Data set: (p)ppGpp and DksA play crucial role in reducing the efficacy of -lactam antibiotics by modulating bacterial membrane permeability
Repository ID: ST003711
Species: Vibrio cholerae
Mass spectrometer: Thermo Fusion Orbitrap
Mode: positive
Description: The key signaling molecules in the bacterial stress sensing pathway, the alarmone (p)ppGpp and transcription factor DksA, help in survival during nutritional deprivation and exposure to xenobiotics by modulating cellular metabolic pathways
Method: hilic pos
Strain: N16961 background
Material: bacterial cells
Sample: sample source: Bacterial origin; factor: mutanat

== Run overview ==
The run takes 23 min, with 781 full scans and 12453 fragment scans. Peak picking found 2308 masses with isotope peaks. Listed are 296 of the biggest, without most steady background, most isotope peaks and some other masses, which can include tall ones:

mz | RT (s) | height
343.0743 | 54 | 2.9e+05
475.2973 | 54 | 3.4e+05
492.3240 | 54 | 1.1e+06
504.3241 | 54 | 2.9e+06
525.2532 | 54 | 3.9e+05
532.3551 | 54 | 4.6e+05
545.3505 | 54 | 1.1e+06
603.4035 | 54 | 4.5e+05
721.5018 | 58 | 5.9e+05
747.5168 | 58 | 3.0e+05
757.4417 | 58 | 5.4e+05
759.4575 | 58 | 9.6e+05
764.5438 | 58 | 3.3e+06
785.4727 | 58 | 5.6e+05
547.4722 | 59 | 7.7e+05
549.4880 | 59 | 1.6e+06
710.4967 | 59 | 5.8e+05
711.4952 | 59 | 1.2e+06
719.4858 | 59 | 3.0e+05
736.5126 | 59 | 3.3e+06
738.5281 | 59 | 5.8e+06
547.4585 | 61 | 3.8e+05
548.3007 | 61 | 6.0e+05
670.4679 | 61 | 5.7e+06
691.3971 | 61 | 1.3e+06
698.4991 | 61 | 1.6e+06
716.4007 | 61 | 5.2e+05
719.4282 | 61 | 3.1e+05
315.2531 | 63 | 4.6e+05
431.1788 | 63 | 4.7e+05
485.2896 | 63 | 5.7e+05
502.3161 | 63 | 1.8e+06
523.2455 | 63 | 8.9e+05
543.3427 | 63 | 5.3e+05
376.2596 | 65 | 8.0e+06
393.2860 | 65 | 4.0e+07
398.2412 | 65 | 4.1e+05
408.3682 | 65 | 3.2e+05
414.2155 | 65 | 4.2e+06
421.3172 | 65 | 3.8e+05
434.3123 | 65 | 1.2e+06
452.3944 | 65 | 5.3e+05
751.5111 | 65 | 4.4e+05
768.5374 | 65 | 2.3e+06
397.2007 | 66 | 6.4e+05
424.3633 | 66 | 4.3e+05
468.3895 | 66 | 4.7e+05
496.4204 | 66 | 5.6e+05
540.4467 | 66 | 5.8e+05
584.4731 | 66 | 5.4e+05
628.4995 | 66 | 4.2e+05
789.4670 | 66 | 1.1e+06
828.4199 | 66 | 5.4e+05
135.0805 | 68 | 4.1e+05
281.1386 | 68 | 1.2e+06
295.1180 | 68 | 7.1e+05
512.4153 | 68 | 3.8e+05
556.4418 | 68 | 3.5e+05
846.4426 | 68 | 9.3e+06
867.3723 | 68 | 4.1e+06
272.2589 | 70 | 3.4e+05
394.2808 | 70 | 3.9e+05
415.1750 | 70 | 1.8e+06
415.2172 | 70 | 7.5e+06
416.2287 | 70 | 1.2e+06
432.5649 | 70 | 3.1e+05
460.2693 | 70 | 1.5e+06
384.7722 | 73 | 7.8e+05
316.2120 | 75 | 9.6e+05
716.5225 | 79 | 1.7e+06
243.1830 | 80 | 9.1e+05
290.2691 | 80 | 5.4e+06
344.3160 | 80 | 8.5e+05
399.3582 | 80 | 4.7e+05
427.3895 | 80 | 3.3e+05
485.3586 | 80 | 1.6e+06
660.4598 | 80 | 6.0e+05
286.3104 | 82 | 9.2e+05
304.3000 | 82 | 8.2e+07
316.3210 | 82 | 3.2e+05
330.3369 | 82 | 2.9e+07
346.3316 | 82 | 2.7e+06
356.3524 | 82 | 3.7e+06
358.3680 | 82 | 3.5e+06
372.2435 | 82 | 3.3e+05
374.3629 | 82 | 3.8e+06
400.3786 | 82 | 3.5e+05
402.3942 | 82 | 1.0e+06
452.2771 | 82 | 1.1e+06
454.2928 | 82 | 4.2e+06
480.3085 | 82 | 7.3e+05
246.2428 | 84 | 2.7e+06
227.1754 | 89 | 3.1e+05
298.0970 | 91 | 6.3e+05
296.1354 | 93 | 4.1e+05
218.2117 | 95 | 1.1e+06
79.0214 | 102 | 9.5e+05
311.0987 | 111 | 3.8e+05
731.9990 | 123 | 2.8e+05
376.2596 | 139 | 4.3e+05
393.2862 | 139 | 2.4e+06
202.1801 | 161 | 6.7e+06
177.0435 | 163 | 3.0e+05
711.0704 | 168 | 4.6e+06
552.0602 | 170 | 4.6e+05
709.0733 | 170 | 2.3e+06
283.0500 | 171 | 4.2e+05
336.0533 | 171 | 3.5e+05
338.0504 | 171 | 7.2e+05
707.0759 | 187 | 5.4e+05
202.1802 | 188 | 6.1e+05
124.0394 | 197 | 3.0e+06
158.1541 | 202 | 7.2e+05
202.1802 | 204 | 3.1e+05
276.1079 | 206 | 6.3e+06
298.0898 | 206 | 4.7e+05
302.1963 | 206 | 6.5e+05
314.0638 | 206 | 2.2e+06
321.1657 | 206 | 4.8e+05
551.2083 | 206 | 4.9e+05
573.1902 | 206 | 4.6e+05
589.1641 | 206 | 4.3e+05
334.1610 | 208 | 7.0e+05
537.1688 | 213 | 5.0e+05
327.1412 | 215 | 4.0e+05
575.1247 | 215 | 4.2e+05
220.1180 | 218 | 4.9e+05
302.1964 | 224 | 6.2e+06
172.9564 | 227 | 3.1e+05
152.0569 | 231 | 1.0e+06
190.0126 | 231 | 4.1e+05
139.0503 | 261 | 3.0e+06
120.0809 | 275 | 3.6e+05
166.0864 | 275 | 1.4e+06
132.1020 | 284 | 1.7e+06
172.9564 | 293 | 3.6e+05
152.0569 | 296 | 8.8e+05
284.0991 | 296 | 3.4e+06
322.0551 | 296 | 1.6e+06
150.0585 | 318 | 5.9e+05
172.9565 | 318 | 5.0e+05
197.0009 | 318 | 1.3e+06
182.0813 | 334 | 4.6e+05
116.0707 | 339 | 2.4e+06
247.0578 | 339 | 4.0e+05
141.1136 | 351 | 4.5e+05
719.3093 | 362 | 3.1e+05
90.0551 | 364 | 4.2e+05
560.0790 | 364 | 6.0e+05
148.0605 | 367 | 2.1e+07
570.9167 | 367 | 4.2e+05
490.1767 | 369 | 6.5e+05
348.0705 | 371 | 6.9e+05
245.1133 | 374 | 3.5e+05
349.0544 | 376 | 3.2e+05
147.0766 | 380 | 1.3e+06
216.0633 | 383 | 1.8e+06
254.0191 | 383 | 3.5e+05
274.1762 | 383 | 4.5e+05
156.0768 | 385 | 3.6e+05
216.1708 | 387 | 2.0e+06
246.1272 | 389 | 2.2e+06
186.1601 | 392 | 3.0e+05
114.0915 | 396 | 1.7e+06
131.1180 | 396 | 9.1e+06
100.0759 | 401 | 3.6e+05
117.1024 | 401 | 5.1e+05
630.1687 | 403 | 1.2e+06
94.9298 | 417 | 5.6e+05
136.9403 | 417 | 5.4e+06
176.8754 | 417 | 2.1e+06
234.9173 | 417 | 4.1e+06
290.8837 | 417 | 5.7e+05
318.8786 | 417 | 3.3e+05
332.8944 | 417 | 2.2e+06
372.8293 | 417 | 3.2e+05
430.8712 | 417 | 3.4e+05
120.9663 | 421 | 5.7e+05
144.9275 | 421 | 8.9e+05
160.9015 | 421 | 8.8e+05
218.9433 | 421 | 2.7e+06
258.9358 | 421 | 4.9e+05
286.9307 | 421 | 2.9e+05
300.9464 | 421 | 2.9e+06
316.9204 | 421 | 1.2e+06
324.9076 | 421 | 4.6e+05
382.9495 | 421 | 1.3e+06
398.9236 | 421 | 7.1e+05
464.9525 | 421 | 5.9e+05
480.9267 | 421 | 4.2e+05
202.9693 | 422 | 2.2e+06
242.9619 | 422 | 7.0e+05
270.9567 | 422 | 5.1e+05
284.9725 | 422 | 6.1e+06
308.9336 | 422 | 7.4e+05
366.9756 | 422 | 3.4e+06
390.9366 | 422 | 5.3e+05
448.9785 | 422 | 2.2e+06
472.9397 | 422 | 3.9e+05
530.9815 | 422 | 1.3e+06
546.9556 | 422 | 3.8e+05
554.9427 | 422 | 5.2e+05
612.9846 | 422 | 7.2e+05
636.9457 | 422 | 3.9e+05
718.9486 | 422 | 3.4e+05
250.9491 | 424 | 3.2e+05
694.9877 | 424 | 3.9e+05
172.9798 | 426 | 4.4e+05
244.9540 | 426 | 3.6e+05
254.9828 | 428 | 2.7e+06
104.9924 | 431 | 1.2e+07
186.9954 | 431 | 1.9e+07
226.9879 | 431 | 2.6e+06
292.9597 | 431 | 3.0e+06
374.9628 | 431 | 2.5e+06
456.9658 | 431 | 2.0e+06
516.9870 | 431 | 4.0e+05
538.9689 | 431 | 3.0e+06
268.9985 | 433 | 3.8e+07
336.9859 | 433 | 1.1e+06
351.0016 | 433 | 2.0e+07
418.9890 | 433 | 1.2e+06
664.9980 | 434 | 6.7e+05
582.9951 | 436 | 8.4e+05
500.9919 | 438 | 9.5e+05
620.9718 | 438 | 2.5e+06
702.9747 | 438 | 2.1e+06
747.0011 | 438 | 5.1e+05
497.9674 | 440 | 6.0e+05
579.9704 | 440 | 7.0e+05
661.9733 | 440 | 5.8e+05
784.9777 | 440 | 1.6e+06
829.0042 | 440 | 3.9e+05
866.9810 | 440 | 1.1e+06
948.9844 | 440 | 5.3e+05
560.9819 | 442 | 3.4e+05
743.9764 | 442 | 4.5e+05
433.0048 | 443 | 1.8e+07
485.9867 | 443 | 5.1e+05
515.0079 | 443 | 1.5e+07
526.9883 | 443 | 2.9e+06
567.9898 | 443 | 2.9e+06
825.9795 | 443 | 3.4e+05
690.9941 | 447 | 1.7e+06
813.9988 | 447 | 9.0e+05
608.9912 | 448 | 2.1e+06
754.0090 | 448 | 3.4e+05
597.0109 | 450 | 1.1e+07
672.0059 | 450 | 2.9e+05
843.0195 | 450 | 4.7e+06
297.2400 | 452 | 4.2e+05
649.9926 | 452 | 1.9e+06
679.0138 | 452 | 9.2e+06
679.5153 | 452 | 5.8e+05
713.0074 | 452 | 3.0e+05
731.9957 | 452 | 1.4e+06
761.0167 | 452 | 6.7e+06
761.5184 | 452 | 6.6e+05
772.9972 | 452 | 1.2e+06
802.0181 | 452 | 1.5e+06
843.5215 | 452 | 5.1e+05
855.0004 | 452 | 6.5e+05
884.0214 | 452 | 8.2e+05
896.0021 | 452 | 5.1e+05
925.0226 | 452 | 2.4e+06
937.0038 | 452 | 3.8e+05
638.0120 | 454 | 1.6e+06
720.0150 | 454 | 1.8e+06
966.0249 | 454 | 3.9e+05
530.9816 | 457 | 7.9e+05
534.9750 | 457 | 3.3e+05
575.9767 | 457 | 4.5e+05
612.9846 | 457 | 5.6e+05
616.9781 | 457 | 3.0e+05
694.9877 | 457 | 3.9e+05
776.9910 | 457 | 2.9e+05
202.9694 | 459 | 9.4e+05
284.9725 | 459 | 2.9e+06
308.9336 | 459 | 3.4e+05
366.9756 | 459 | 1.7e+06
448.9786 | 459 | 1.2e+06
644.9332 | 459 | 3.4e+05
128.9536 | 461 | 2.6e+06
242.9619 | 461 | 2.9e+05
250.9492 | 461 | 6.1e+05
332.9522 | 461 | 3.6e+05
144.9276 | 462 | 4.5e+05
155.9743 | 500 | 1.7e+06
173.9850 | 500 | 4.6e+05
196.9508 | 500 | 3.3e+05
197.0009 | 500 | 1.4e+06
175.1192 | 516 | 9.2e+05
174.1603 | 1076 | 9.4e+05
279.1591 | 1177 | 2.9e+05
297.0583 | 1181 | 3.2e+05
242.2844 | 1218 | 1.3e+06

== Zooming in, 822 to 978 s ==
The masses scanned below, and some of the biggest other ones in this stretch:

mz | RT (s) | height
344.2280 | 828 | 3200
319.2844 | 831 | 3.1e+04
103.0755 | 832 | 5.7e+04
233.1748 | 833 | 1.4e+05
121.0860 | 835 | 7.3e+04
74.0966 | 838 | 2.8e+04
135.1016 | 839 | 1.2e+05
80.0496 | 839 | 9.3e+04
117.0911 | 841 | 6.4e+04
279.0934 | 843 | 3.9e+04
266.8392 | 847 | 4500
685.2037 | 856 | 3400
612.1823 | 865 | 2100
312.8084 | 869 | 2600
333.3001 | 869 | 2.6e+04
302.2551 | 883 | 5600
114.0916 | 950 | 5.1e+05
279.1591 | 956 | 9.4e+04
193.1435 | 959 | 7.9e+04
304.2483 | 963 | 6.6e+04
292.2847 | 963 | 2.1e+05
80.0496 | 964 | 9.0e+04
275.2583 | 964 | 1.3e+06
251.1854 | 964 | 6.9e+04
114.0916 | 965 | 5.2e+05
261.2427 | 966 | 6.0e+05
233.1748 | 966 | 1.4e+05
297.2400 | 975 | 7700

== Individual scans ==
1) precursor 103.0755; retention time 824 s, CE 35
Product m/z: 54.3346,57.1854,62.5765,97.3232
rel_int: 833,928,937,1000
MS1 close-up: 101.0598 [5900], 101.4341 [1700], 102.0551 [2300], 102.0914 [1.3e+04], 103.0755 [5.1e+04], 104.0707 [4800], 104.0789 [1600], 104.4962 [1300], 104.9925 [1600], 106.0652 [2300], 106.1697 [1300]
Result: Ion formula C5H11O2+; adduct and structure open. A better scan would help confirm this. Some main peaks are unassigned, so the spectrum may be mixed.

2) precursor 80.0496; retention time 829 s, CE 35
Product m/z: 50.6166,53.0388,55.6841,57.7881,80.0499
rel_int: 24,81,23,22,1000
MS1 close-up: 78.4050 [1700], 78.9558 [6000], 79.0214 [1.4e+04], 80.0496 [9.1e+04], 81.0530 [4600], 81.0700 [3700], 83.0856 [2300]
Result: Ion formula C5H6N+; adduct and structure open. A better scan would help confirm this.
Peak formulas, by exact mass: 53.0388 C4H5+ loss of HCN | 80.0499 C5H6N+ precursor

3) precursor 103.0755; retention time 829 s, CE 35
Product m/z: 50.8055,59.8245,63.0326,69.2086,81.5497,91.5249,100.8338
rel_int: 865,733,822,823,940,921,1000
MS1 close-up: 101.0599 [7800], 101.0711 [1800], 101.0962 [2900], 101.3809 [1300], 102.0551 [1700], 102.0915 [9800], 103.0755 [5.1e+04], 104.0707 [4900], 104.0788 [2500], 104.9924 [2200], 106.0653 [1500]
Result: Ion formula C5H11O2+; adduct and structure open. A better scan would help confirm this. Some main peaks are unassigned, so the spectrum may be mixed.

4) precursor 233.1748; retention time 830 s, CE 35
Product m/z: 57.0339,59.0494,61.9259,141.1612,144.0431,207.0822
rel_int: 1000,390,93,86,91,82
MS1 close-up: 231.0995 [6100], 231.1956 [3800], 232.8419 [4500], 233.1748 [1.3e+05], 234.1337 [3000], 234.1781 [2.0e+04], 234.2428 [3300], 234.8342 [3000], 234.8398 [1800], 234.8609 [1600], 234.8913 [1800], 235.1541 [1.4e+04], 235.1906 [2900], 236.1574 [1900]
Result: Ion formula probably C12H25O4+.
Peak formulas, by exact mass: 57.0339 C3H5O+ loss of C9H20O3 | 59.0494 C3H7O+ loss of C9H18O3
Ranked candidates: Tetrapropylene glycol, CC(O)COC(C)COC(C)COC(C)CO as [M+H-H2O]+ 0.04 | 3-[3-(3-prop-2-enoxypropoxy)propoxy]propan-1-ol, C=CCOCCCOCCCOCCCO as [M+H]+ 0.04 | CC=COC(C)COCC(C)OCC(C)O as [M+H]+ (in silico) 0.03 | not listed 0.89

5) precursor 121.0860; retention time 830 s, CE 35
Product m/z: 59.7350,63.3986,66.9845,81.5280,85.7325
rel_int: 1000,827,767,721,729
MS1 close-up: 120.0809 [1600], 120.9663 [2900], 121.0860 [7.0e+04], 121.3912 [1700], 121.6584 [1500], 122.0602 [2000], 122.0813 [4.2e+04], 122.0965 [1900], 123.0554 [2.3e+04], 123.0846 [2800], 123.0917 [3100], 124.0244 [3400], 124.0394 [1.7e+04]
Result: Ion formula C5H13O3+; adduct and structure open. A better scan would help confirm this. Some main peaks are unassigned, so the spectrum may be mixed.

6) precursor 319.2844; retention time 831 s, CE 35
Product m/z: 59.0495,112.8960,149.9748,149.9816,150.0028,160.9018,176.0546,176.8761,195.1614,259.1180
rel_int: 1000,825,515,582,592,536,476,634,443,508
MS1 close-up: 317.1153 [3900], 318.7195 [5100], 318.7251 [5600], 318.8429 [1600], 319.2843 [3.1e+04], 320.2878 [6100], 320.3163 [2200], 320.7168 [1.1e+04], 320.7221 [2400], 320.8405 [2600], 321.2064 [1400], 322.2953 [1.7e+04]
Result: Ion formula probably C18H39O4+. This ion alone may not settle the call. Some main peaks are unassigned, so the spectrum may be mixed.

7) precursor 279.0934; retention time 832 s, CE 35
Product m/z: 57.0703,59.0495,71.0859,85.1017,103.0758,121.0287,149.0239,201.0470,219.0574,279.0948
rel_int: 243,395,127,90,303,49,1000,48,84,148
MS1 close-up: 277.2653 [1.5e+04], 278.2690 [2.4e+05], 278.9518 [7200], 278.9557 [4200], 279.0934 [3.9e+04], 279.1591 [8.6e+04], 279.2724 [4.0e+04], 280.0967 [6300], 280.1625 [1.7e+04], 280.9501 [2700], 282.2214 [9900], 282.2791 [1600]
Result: Ion formula probably C18H16OP+. Some main peaks are unassigned, so the spectrum may be mixed. The spectrum may be mixed.

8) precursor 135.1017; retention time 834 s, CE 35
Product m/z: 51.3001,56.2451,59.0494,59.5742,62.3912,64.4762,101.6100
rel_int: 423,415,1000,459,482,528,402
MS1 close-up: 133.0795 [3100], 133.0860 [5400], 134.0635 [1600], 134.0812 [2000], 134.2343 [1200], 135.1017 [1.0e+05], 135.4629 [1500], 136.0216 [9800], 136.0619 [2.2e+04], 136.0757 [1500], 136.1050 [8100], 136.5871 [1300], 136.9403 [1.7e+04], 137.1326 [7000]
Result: Ion formula C6H15O3+; adduct and structure open. A better scan would help confirm this. Some main peaks are unassigned, so the spectrum may be mixed.

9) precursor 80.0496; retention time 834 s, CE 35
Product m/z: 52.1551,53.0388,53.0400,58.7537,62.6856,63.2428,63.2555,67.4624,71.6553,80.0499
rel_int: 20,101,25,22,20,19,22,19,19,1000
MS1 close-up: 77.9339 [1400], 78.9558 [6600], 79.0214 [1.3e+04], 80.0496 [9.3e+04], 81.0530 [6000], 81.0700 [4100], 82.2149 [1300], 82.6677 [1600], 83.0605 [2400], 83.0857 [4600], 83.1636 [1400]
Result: Ion formula C5H6N+; adduct and structure open. A better scan would help confirm this.

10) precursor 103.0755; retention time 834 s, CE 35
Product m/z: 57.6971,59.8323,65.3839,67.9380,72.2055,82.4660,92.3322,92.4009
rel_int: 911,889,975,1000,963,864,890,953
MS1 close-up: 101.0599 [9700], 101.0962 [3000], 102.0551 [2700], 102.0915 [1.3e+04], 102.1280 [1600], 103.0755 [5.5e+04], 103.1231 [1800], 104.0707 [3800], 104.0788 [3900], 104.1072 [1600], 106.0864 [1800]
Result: Ion formula C5H11O2+; adduct and structure open. A better scan would help confirm this. Some main peaks are unassigned, so the spectrum may be mixed.

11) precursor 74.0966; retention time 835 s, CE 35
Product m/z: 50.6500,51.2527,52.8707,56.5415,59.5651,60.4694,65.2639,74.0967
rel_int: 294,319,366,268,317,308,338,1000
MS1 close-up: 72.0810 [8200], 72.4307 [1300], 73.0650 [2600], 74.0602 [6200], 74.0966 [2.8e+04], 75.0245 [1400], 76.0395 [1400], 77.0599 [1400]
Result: Ion formula C4H12N+; adduct and structure open. A better scan would help confirm this. Some main peaks are unassigned, so the spectrum may be mixed.

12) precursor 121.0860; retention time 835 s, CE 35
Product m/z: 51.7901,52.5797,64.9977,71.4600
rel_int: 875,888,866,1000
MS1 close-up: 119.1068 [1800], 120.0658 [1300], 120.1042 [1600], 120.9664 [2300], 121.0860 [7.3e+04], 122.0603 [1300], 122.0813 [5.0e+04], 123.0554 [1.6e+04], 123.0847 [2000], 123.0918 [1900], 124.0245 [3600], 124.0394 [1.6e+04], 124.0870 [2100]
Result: Ion formula probably C5H13O3+. A better scan would help confirm this. Some main peaks are unassigned, so the spectrum may be mixed.

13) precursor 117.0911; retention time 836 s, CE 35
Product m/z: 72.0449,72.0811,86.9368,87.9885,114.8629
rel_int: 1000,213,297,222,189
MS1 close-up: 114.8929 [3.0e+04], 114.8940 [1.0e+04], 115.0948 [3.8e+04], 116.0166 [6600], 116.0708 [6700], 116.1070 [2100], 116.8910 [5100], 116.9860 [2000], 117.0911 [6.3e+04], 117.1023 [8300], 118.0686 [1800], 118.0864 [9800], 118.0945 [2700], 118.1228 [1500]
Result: Likely formula C6H12O2 ([M+H]+, ion C6H13O2+). Some main peaks are unassigned, so the spectrum may be mixed.

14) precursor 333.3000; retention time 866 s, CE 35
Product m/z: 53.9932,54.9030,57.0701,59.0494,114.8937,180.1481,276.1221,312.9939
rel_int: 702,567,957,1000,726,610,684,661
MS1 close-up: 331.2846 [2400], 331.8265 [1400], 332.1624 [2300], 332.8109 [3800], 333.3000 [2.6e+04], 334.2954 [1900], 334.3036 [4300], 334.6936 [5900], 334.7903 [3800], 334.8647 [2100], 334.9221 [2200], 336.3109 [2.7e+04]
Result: Ion formula probably C19H41O4+. Some main peaks are unassigned, so the spectrum may be mixed.

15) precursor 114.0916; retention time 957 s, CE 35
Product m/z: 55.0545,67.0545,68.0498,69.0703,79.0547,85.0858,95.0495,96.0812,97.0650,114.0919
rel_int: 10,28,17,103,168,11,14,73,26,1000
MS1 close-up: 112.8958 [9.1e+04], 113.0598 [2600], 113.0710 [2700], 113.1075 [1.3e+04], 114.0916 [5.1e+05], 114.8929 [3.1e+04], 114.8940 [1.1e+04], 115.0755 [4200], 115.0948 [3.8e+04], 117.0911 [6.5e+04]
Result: Ion formula C6H12NO+; adduct and structure open.
Peak formulas, by exact mass: 55.0545 C4H7+ loss of C2H5NO | 67.0545 C5H7+ loss of CH5NO | 68.0498 C4H6N+ loss of C2H6O | 69.0703 C5H9+ loss of CH3NO | 79.0547 C6H7+ loss of H2O + NH3 | 96.0812 C6H10N+ loss of H2O | 97.0650 C6H9O+ loss of NH3 | 114.0919 C6H12NO+ precursor

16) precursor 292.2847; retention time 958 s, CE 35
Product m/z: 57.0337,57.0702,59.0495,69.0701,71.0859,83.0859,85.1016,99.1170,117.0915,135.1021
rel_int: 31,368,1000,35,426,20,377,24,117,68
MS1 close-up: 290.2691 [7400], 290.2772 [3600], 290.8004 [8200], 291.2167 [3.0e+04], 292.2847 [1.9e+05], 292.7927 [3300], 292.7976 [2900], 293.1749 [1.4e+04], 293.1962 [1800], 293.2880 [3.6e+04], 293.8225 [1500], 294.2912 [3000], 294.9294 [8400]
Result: Likely formula C16H34O3 ([M+NH4]+, ion C16H38NO3+).
Peak formulas, by exact mass: 57.0702 C4H9+ | 59.0495 C3H7O+ | 71.0859 C5H11+ | 85.1016 C6H13+ | 117.0915 C6H13O2+ | 135.1021 C6H15O3+ loss of C10H23N

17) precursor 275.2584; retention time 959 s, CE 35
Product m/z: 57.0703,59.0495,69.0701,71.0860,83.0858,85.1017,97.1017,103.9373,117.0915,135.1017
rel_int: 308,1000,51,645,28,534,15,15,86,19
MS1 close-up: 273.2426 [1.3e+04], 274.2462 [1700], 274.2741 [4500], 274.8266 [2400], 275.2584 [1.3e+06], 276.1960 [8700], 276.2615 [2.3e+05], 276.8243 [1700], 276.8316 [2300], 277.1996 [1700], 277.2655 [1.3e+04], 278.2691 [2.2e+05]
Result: Likely formula C16H34O3 ([M+H]+, ion C16H35O3+).
Peak formulas, by exact mass: 57.0703 C4H9+ | 59.0495 C3H7O+ | 69.0701 C5H9+ | 71.0860 C5H11+ | 85.1017 C6H13+ loss of C10H22O3 | 117.0915 C6H13O2+ loss of C10H22O
Ranked candidates for C16H34O3 [M+H]+: 1-(1-decoxypropan-2-yloxy)propan-2-ol, CCCCCCCCCCOCC(C)OCC(C)O 0.11 | CC(C)CCCC(C)CCOCC(C)OCC(C)O (in silico) 0.08 | not listed 0.81

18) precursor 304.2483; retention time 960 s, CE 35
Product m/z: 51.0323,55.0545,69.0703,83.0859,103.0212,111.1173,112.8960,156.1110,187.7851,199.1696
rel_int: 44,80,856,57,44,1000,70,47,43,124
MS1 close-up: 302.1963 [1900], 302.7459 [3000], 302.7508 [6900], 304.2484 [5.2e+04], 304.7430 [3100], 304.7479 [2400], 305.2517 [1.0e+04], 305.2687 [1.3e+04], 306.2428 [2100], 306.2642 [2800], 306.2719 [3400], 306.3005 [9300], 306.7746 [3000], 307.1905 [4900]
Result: 2,2,4-Trimethyl-1,3-pentadienol diisobutyrate, CC(C)C(=O)OCC(C)(C)C(OC(=O)C(C)C)C(C)C; C16H30O4, [M+NH4]+. No standard was run. Likely class: Carboxylic acids and derivatives.
Peak formulas, by exact mass: 55.0545 C4H7+ | 69.0703 C5H9+ | 83.0859 C6H11+ | 111.1173 C8H15+ loss of C8H19NO4 | 199.1696 C12H23O2+ loss of C4H11NO2
Ranked candidates for C16H30O4 [M+NH4]+: 2,2,4-Trimethyl-1,3-pentadienol diisobutyrate, CC(C)C(=O)OCC(C)(C)C(OC(=O)C(C)C)C(C)C 0.90 | not listed 0.10

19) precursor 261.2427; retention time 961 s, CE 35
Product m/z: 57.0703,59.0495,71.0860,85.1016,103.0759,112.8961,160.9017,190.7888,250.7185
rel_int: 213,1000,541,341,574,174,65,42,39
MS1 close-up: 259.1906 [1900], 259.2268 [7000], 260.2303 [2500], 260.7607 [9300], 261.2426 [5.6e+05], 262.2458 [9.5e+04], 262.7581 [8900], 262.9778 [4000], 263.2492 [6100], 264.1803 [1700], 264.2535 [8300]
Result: Likely formula C15H32O3 ([M+H]+, ion C15H33O3+). Likely class: Organooxygen compounds.
Peak formulas, by exact mass: 57.0703 C4H9+ | 59.0495 C3H7O+ | 71.0860 C5H11+ loss of C10H22O3 | 85.1016 C6H13+ loss of C9H20O3 | 103.0759 C5H11O2+ loss of C10H22O
Ranked candidates for C15H32O3 [M+H]+: 1-[2-(2-methoxyethoxy)ethoxy]decane, CCCCCCCCCCOCCOCCOC 0.45 | not listed 0.55

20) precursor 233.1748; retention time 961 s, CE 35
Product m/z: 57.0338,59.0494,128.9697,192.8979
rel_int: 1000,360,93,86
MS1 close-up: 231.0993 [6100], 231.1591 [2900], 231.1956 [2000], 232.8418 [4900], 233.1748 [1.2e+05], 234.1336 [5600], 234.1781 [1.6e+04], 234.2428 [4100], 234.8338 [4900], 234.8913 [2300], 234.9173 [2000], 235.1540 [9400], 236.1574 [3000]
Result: Ion formula C12H25O4+; adduct and structure open.
Peak formulas, by exact mass: 57.0338 C3H5O+ loss of C9H20O3 | 59.0494 C3H7O+ loss of C9H18O3
Ranked candidates: Tetrapropylene glycol, CC(O)COC(C)COC(C)COC(C)CO as [M+H-H2O]+ 0.04 | CC=COC(C)COCC(C)OCC(C)O as [M+H]+ (in silico) 0.04 | 3-[3-(3-prop-2-enoxypropoxy)propoxy]propan-1-ol, C=CCOCCCOCCCOCCCO as [M+H]+ 0.04 | not listed 0.88

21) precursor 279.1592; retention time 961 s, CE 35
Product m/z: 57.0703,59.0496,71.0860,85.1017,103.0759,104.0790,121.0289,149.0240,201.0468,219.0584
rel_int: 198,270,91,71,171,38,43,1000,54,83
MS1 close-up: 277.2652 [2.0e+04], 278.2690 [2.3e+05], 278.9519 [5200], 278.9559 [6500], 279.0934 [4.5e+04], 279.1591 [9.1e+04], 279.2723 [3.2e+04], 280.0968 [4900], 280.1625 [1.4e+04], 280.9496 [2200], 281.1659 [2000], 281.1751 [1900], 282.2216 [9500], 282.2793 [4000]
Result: Ion formula C16H23O4+; adduct and structure open. Likely class: Benzene and substituted derivatives.
Peak formulas, by exact mass: 57.0703 C4H9+ | 59.0496 C3H7O+ | 71.0860 C5H11+ | 85.1017 C6H13+ loss of C10H10O4 | 103.0759 C5H11O2+ loss of C11H12O2 | 121.0289 C7H5O2+ loss of C9H18O2 | 149.0240 C8H5O3+ loss of C8H18O

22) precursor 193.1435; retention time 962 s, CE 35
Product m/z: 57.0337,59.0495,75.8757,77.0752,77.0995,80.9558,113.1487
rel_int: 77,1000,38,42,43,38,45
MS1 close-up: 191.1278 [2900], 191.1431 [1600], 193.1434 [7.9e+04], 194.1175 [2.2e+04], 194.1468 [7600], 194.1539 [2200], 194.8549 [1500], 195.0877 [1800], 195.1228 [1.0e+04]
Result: Ion formula C9H21O4+; adduct and structure open.
Peak formulas, by exact mass: 57.0337 C3H5O+ | 59.0495 C3H7O+ loss of C6H14O3
Ranked candidates for C9H20O4 [M+H]+: 2-[2-(2-hydroxypropoxy)propoxy]propan-1-ol, CC(O)COC(C)COC(C)CO 0.20 | CC(CO)OCCCOCCCO (in silico) 0.04 | CCOCCC(OCC)OCCO (in silico) 0.03 | not listed 0.73

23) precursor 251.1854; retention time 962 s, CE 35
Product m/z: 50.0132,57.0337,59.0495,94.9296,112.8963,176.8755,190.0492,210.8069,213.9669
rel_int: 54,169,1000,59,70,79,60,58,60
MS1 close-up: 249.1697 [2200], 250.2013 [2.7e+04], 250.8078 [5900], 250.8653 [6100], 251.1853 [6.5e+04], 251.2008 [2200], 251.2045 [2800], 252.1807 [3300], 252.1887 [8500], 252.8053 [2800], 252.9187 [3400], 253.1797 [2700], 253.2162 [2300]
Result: Ion formula C12H27O5+; adduct and structure open. This ion alone may not settle the call.
Peak formulas, by exact mass: 57.0337 C3H5O+ | 59.0495 C3H7O+ loss of C9H20O4

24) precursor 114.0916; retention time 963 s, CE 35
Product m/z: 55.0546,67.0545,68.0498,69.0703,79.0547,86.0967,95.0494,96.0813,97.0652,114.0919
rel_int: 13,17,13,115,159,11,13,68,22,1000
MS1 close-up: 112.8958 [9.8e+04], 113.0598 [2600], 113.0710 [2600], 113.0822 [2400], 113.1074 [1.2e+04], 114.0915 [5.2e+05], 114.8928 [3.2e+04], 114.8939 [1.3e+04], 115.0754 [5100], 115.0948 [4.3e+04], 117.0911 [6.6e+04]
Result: Ion formula C6H12NO+; adduct and structure open.
Peak formulas, by exact mass: 55.0546 C4H7+ loss of C2H5NO | 67.0545 C5H7+ loss of CH5NO | 68.0498 C4H6N+ loss of C2H6O | 69.0703 C5H9+ loss of CH3NO | 79.0547 C6H7+ loss of H2O + NH3 | 86.0967 C5H12N+ loss of CO | 96.0813 C6H10N+ loss of H2O | 97.0652 C6H9O+ loss of NH3 | 114.0919 C6H12NO+ precursor

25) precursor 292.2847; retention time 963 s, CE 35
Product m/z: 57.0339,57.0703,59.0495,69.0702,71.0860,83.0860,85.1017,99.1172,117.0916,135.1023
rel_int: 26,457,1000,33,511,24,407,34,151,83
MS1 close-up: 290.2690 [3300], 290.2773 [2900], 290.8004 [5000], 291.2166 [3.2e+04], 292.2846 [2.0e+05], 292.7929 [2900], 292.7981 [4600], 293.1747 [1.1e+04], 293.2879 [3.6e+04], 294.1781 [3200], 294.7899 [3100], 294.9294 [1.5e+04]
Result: Likely formula C16H34O3 ([M+NH4]+, ion C16H38NO3+).
Peak formulas, by exact mass: 57.0703 C4H9+ | 59.0495 C3H7O+ | 71.0860 C5H11+ | 85.1017 C6H13+ | 117.0916 C6H13O2+ | 135.1023 C6H15O3+ loss of C10H23N

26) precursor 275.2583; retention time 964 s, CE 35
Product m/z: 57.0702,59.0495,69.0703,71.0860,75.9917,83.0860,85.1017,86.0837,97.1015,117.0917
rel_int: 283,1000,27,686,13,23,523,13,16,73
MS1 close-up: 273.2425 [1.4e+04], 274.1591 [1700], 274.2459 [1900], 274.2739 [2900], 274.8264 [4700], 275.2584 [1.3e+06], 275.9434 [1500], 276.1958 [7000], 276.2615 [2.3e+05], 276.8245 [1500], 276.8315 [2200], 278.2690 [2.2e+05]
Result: Likely formula C16H34O3 ([M+H]+, ion C16H35O3+).
Peak formulas, by exact mass: 57.0702 C4H9+ | 59.0495 C3H7O+ | 71.0860 C5H11+ | 85.1017 C6H13+ loss of C10H22O3 | 117.0917 C6H13O2+ loss of C10H22O
Ranked candidates for C16H34O3 [M+H]+: 1-(1-decoxypropan-2-yloxy)propan-2-ol, CCCCCCCCCCOCC(C)OCC(C)O 0.11 | CC(C)CCCC(C)CCOCC(C)OCC(C)O (in silico) 0.08 | not listed 0.81

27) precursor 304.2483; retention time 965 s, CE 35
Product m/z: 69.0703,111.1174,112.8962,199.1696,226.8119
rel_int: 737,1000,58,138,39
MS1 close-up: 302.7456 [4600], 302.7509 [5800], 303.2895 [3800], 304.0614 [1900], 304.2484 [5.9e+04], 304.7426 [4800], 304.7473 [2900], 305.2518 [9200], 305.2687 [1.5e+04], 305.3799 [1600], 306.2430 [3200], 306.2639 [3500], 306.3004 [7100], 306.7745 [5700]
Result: 2,2,4-Trimethyl-1,3-pentadienol diisobutyrate, CC(C)C(=O)OCC(C)(C)C(OC(=O)C(C)C)C(C)C; C16H30O4, [M+NH4]+. No standard was run. Likely class: Carboxylic acids and derivatives.
Peak formulas, by exact mass: 69.0703 C5H9+ | 111.1174 C8H15+ loss of C8H19NO4 | 199.1696 C12H23O2+ loss of C4H11NO2
Ranked candidates for C16H30O4 [M+NH4]+: 2,2,4-Trimethyl-1,3-pentadienol diisobutyrate, CC(C)C(=O)OCC(C)(C)C(OC(=O)C(C)C)C(C)C 0.91 | not listed 0.09

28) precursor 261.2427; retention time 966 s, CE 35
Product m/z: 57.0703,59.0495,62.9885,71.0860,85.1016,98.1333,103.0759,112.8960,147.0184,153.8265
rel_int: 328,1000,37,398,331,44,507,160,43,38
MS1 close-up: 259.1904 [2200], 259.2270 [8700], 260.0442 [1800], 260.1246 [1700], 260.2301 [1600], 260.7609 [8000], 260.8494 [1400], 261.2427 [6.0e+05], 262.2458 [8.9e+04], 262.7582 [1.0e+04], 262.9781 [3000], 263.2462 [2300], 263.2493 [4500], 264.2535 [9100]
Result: Likely formula C15H32O3 ([M+H]+, ion C15H33O3+).
Peak formulas, by exact mass: 57.0703 C4H9+ | 59.0495 C3H7O+ | 71.0860 C5H11+ loss of C10H22O3 | 85.1016 C6H13+ loss of C9H20O3 | 103.0759 C5H11O2+ loss of C10H22O
Ranked candidates for C15H32O3 [M+H]+: 1-[2-(2-methoxyethoxy)ethoxy]decane, CCCCCCCCCCOCCOCCOC 0.45 | not listed 0.55

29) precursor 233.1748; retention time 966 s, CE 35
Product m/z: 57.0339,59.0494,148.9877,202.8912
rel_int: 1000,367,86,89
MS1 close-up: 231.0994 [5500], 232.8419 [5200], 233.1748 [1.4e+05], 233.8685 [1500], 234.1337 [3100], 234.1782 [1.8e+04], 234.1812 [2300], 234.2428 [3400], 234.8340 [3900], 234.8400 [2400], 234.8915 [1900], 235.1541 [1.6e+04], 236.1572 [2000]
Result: Ion formula C12H25O4+; adduct and structure open.
Peak formulas, by exact mass: 57.0339 C3H5O+ loss of C9H20O3 | 59.0494 C3H7O+ loss of C9H18O3
Ranked candidates: CC=COCC(C)OCC(C)OCC(C)O as [M+H]+ 0.05 | Tetrapropylene glycol, CC(O)COC(C)COC(C)COC(C)CO as [M+H-H2O]+ 0.05 | 3-[3-(3-prop-2-enoxypropoxy)propoxy]propan-1-ol, C=CCOCCCOCCCOCCCO as [M+H]+ 0.04 | CC=COC(C)COCC(C)OCC(C)O as [M+H]+ (in silico) 0.04 | not listed 0.82

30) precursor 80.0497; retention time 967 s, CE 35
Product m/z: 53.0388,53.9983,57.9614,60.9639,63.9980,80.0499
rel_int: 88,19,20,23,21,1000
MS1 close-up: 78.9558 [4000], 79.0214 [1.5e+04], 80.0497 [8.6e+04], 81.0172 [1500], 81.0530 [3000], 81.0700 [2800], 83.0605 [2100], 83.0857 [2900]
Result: Ion formula C5H6N+; adduct and structure open. May be an in-source fragment.
Peak formulas, by exact mass: 53.0388 C4H5+ loss of HCN | 80.0499 C5H6N+ precursor

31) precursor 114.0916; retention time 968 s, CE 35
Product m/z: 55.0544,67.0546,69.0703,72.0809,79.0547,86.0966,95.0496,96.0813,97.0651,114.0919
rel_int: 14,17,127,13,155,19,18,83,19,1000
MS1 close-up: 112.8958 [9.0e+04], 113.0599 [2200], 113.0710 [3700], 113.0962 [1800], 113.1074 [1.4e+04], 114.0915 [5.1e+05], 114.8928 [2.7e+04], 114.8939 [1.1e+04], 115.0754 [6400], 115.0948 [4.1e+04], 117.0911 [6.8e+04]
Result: Ion formula C6H12NO+; adduct and structure open.
Peak formulas, by exact mass: 55.0544 C4H7+ loss of C2H5NO | 67.0546 C5H7+ loss of CH5NO | 69.0703 C5H9+ loss of CH3NO | 72.0809 C4H10N+ loss of C2H2O | 79.0547 C6H7+ loss of H2O + NH3 | 86.0966 C5H12N+ loss of CO | 96.0813 C6H10N+ loss of H2O | 97.0651 C6H9O+ loss of NH3 | 114.0919 C6H12NO+ precursor

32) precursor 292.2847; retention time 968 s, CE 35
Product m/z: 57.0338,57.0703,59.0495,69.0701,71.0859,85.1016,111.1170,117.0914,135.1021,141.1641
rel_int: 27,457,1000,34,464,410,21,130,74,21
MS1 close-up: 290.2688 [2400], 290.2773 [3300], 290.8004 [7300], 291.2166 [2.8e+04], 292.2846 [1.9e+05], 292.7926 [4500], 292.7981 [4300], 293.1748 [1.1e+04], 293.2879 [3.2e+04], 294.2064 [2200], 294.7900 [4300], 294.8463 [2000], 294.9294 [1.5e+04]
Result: Likely formula C16H34O3 ([M+NH4]+, ion C16H38NO3+).
Peak formulas, by exact mass: 57.0703 C4H9+ | 59.0495 C3H7O+ | 71.0859 C5H11+ | 85.1016 C6H13+ | 117.0914 C6H13O2+ | 135.1021 C6H15O3+ loss of C10H23N

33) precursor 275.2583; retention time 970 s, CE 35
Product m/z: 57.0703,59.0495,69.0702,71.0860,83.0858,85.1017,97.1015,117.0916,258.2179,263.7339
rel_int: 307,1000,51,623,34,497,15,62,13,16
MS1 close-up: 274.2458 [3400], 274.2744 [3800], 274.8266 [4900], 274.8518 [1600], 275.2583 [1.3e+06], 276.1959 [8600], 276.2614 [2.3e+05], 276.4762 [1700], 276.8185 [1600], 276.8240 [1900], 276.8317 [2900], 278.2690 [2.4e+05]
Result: Likely formula C16H34O3 ([M+H]+, ion C16H35O3+).
Peak formulas, by exact mass: 57.0703 C4H9+ | 59.0495 C3H7O+ | 69.0702 C5H9+ | 71.0860 C5H11+ | 85.1017 C6H13+ loss of C10H22O3 | 117.0916 C6H13O2+ loss of C10H22O
Ranked candidates for C16H34O3 [M+H]+: 1-(1-decoxypropan-2-yloxy)propan-2-ol, CCCCCCCCCCOCC(C)OCC(C)O 0.11 | CC(C)CCCC(C)CCOCC(C)OCC(C)O (in silico) 0.08 | not listed 0.81

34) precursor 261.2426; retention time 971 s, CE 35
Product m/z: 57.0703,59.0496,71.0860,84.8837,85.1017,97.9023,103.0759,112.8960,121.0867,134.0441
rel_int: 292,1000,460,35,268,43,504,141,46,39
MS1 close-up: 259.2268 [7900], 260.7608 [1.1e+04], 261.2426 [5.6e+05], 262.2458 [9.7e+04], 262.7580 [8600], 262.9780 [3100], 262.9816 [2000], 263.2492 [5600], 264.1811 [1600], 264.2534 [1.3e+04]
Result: Likely formula C15H32O3 ([M+H]+, ion C15H33O3+). Likely class: Organooxygen compounds.
Peak formulas, by exact mass: 57.0703 C4H9+ | 59.0496 C3H7O+ | 71.0860 C5H11+ loss of C10H22O3 | 85.1017 C6H13+ loss of C9H20O3 | 103.0759 C5H11O2+ loss of C10H22O | 121.0867 C5H13O3+ loss of C10H20
Ranked candidates for C15H32O3 [M+H]+: 1-[2-(2-methoxyethoxy)ethoxy]decane, CCCCCCCCCCOCCOCCOC 0.45 | not listed 0.55

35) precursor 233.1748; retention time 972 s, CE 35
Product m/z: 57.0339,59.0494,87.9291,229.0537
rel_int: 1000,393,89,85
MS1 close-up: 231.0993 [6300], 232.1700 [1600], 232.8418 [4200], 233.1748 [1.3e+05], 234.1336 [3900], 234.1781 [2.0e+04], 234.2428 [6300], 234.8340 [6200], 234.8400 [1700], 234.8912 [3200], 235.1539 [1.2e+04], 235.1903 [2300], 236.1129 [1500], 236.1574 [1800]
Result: Ion formula C12H25O4+; adduct and structure open.
Peak formulas, by exact mass: 57.0339 C3H5O+ loss of C9H20O3 | 59.0494 C3H7O+ loss of C9H18O3
Ranked candidates: Tetrapropylene glycol, CC(O)COC(C)COC(C)COC(C)CO as [M+H-H2O]+ 0.12 | 3-[3-(3-prop-2-enoxypropoxy)propoxy]propan-1-ol, C=CCOCCCOCCCOCCCO as [M+H]+ 0.06 | not listed 0.82

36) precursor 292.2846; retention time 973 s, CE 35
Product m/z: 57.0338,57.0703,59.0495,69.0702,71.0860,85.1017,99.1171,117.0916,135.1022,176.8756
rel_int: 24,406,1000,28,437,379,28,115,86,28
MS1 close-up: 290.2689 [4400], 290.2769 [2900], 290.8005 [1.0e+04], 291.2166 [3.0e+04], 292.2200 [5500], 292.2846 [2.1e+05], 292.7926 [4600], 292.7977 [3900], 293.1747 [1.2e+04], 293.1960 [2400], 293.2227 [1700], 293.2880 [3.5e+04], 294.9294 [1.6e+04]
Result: Likely formula C16H34O3 ([M+NH4]+, ion C16H38NO3+).
Peak formulas, by exact mass: 57.0703 C4H9+ | 59.0495 C3H7O+ | 71.0860 C5H11+ | 85.1017 C6H13+ | 117.0916 C6H13O2+ | 135.1022 C6H15O3+ loss of C10H23N

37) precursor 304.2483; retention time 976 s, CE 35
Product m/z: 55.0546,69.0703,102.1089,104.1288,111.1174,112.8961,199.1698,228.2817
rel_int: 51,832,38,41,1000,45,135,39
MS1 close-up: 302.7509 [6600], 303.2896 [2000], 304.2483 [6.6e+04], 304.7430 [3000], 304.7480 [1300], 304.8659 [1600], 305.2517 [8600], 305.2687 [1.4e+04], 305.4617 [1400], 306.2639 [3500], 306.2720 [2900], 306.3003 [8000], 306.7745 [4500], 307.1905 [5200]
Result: 2,2,4-Trimethyl-1,3-pentadienol diisobutyrate, CC(C)C(=O)OCC(C)(C)C(OC(=O)C(C)C)C(C)C; C16H30O4, [M+NH4]+. No standard was run. Likely class: Carboxylic acids and derivatives.
Peak formulas, by exact mass: 55.0546 C4H7+ | 69.0703 C5H9+ | 111.1174 C8H15+ loss of C8H19NO4 | 199.1698 C12H23O2+ loss of C4H11NO2
Ranked candidates for C16H30O4 [M+NH4]+: 2,2,4-Trimethyl-1,3-pentadienol diisobutyrate, CC(C)C(=O)OCC(C)(C)C(OC(=O)C(C)C)C(C)C 0.91 | not listed 0.09

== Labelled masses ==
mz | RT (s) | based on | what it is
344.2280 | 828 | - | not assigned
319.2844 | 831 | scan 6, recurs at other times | tentatively C18H39O4+ (the spectrum may be mixed) (perhaps background, or a peak's tail)
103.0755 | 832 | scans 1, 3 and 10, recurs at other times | probably C5H11O2+ (the spectrum may be mixed) (perhaps background, or a peak's tail)
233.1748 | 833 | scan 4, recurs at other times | tentatively C12H25O4+ (perhaps background, or a peak's tail)
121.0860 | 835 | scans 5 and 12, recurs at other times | probably C5H13O3+ (the spectrum may be mixed) (perhaps background, or a peak's tail)
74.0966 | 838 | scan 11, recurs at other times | probably C4H12N+ (the spectrum may be mixed) (perhaps background, or a peak's tail)
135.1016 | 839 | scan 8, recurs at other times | probably C6H15O3+ (the spectrum may be mixed) (perhaps background, or a peak's tail)
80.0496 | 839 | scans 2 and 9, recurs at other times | probably C5H6N+ (perhaps background, or a peak's tail)
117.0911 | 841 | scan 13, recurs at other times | probably C6H12O2 [M+H]+ (the spectrum may be mixed) (perhaps background, or a peak's tail)
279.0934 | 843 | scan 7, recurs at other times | tentatively C18H16OP+ (the spectrum may be mixed) (perhaps background, or a peak's tail)
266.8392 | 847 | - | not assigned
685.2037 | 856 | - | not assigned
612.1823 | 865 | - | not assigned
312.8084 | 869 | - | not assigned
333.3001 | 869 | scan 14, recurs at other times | tentatively C19H41O4+ (the spectrum may be mixed) (perhaps background, or a peak's tail)
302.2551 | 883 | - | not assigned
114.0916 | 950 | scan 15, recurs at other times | C6H12NO+ (perhaps background, or a peak's tail)
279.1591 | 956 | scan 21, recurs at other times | C16H23O4+ (perhaps background, or a peak's tail)
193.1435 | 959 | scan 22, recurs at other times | C9H21O4+ (perhaps background, or a peak's tail)
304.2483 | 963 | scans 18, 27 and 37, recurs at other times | 2,2,4-Trimethyl-1,3-pentadienol diisobutyrate, C16H30O4 [M+NH4]+, usually a lab contaminant (perhaps background, or a peak's tail)
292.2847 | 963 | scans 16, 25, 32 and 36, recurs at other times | probably C16H34O3 [M+NH4]+ (perhaps background, or a peak's tail)
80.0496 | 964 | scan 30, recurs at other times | C5H6N+ (perhaps background, or a peak's tail)
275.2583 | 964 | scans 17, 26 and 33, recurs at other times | probably C16H34O3 [M+H]+ (perhaps background, or a peak's tail)
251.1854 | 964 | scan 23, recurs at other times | probably C12H27O5+ (perhaps background, or a peak's tail)
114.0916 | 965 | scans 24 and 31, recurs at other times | C6H12NO+ (perhaps background, or a peak's tail)
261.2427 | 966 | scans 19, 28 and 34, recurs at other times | probably C15H32O3 [M+H]+ (perhaps background, or a peak's tail)
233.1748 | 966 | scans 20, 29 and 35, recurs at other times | C12H25O4+ (perhaps background, or a peak's tail)
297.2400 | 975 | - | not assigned